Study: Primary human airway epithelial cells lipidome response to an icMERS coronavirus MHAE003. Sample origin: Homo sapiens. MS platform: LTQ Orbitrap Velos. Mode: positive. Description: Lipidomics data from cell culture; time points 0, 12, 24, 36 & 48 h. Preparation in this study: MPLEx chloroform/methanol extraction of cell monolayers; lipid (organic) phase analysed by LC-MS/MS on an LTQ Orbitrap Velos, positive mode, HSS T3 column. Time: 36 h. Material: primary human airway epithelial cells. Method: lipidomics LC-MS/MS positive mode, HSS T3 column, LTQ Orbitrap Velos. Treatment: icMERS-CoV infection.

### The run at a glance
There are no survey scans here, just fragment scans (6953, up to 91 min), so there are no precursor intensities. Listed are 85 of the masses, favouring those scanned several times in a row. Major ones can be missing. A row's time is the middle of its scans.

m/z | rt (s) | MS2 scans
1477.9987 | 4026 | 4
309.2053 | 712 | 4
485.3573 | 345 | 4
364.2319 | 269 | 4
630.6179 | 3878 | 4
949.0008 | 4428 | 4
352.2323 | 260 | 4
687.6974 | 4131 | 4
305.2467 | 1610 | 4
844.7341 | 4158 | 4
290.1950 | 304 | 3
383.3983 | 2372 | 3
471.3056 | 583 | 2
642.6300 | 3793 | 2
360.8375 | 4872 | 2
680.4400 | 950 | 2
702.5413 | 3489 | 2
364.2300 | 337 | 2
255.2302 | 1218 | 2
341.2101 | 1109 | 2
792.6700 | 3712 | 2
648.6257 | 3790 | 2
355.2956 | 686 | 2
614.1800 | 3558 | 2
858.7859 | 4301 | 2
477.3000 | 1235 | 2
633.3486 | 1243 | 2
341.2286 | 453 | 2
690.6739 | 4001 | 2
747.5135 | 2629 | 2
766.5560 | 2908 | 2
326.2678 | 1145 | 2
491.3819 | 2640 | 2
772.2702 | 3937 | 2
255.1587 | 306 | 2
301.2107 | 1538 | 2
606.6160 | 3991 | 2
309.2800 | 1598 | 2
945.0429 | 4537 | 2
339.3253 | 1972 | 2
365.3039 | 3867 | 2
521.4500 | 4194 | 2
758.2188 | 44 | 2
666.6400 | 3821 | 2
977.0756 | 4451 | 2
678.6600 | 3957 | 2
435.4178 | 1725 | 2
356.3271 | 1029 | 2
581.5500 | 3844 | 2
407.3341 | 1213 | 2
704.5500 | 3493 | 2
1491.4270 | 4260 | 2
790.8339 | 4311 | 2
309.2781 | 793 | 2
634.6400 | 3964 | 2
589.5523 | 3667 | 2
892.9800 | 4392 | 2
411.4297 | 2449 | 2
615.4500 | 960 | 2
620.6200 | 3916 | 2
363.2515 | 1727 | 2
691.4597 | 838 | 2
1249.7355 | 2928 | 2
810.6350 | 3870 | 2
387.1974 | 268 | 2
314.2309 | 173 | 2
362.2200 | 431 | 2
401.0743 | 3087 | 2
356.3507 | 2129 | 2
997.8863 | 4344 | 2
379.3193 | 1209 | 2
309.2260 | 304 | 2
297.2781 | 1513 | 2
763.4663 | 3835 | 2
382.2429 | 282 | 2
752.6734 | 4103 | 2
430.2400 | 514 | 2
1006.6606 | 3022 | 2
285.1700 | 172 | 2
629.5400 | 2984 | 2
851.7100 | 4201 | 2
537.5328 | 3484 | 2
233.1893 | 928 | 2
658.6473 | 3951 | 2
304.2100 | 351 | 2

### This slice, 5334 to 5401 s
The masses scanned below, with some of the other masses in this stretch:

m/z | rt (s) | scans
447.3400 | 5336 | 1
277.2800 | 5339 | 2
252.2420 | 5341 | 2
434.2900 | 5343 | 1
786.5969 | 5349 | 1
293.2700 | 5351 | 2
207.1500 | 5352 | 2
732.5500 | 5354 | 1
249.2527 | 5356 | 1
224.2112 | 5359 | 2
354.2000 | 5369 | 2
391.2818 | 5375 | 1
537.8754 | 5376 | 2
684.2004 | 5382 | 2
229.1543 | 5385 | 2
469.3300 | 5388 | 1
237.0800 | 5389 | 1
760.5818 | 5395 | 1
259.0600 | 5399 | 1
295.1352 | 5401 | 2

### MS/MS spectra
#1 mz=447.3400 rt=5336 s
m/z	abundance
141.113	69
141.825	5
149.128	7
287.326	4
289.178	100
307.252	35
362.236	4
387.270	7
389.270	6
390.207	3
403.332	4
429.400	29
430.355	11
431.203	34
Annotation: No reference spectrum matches. Formula: undetermined. Small ions: 149.128 C6H17N2O2+, 141.113 C6H13N4+.

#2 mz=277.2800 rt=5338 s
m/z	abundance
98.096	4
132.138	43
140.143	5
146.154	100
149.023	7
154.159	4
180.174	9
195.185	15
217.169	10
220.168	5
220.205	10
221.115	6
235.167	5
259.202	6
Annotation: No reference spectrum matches. Formula: undetermined.

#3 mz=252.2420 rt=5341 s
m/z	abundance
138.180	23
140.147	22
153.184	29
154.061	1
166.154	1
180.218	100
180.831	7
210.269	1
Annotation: The ion is C15H30N3+. This scan alone may not settle the call. Some main peaks are unassigned, so the spectrum may be mixed.

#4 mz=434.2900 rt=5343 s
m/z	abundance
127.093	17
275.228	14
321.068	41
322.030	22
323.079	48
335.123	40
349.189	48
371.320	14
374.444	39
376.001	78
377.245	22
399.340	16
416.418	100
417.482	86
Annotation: Ion formula probably C25H40NO5+. This scan alone may not settle the call. Some main peaks are unassigned, so the spectrum may be mixed.

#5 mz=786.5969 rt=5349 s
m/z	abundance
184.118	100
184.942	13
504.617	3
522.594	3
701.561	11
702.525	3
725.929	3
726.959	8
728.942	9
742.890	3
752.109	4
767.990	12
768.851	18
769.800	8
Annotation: Ion formula probably C44H85NO8P+. Some main peaks are unassigned, so the spectrum may be mixed.

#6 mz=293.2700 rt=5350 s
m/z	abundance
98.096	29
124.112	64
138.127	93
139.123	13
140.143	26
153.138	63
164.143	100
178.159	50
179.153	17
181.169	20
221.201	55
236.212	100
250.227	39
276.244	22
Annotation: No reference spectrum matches. Formula candidates: C17H33N4+ 0.66. If right, neutral C17H32N4, [M+H]+. Under C17H33N4+: assigned ions: 276.244 C17H30N3+, 250.227 C15H28N3+, 236.212 C14H26N3+, 221.201 C14H25N2+, 181.169 C11H21N2+, 179.153 C11H19N2+, 178.159 C12H20N+, 164.143 C11H18N+, 153.138 C9H17N2+, 140.143 C9H18N+, 139.123 C8H15N2+, 138.127 C9H16N+, 124.112 C8H14N+, 98.096 C6H12N+. Mass differences fit NH3 to 276.244.

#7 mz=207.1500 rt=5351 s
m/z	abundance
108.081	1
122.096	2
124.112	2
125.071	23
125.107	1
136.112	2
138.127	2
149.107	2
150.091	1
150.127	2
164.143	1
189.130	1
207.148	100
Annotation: Likely formula C12H18N2O ([M+H]+, ion C12H19N2O+).
Peak assignments: 122.096 C8H12N+ (C4H7NO lost) | 124.112 C8H14N+ (C4H5NO lost) | 125.071 C6H9N2O+ (C6H10 lost) | 136.112 C9H14N+ (C3H5NO lost) | 138.127 C9H16N+ (C3H3NO lost) | 149.107 C9H13N2+ (C3H6O lost) | 150.127 C10H16N+ (C2H3NO lost) | 207.148 C12H19N2O+ (precursor)

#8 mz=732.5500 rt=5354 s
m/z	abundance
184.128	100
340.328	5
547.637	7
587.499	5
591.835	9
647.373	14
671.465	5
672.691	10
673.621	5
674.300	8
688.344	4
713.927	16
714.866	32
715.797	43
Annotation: Ion formula probably C40H79NO8P+. Some main peaks are unassigned, so the spectrum may be mixed.

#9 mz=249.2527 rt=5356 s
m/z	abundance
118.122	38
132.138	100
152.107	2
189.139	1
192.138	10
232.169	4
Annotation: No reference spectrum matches. Formula: undetermined. Small ions: 132.138 C7H18NO+, 118.122 C6H16NO+.

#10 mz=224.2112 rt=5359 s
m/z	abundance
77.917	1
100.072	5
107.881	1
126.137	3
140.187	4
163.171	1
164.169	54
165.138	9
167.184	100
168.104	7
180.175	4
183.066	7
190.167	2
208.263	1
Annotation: The ion is C13H26N3+. This scan alone may not settle the call. Some main peaks are unassigned, so the spectrum may be mixed.

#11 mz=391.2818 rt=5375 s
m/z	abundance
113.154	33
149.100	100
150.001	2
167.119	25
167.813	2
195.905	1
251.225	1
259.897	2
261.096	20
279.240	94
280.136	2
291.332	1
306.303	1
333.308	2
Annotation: Ion formula probably C24H39O4+. This scan alone may not settle the call. Some main peaks are unassigned, so the spectrum may be mixed.

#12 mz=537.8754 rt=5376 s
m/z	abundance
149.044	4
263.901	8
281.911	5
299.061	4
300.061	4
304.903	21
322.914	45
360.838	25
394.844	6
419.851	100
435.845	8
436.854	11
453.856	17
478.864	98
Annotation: Reads as inorganic or metal-containing ion.

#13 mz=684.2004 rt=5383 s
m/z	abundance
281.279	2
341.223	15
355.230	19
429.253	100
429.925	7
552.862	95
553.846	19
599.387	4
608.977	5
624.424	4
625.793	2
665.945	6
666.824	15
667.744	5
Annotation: Reads as siloxane background ion. This scan alone may not settle the call.

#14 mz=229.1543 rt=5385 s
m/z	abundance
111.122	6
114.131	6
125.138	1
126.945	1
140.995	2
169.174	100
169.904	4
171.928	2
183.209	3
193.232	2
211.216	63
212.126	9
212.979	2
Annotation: The ion is C11H21N2O3+. This scan alone may not settle the call. Some main peaks are unassigned, so the spectrum may be mixed.

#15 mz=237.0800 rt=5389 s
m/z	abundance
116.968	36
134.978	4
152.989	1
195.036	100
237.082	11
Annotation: Reads as inorganic or metal-containing ion.

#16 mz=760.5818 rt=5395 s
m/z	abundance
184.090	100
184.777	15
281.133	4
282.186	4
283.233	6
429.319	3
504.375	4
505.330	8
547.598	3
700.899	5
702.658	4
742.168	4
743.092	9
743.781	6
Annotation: The ion is C42H83NO8P+. This scan alone may not settle the call.

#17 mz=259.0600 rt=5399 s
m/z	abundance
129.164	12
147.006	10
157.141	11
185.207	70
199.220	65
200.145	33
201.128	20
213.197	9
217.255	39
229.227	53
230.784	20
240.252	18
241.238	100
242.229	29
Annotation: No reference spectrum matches. Formula: undetermined.

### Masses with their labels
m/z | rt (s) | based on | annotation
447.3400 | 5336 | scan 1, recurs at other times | unlabelled (perhaps background, or a peak's tail)
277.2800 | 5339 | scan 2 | unlabelled
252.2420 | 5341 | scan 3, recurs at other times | probably C15H30N3+ (the spectrum may be mixed) (perhaps background, or a peak's tail)
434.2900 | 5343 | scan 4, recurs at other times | tentatively C25H40NO5+ (the spectrum may be mixed) (perhaps background, or a peak's tail)
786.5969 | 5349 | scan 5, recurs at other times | tentatively C44H85NO8P+ (the spectrum may be mixed) (perhaps background, or a peak's tail)
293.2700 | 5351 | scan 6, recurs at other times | unlabelled (perhaps background, or a peak's tail)
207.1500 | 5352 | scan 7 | probably C12H18N2O [M+H]+
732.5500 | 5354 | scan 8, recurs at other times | tentatively C40H79NO8P+ (the spectrum may be mixed) (perhaps background, or a peak's tail)
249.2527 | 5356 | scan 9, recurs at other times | unlabelled (perhaps background, or a peak's tail)
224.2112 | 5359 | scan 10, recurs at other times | probably C13H26N3+ (the spectrum may be mixed) (perhaps background, or a peak's tail)
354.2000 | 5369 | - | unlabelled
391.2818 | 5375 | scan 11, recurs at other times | tentatively C24H39O4+ (the spectrum may be mixed) (perhaps background, or a peak's tail)
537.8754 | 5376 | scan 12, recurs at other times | probably an inorganic or metal-containing ion (perhaps background, or a peak's tail)
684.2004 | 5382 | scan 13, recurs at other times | probably a siloxane background ion (perhaps background, or a peak's tail)
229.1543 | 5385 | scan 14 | probably C11H21N2O3+ (the spectrum may be mixed)
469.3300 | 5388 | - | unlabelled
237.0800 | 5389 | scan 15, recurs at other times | probably an inorganic or metal-containing ion (perhaps background, or a peak's tail)
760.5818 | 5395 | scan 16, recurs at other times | probably C42H83NO8P+ (perhaps background, or a peak's tail)
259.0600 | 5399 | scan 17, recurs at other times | unlabelled (perhaps background, or a peak's tail)
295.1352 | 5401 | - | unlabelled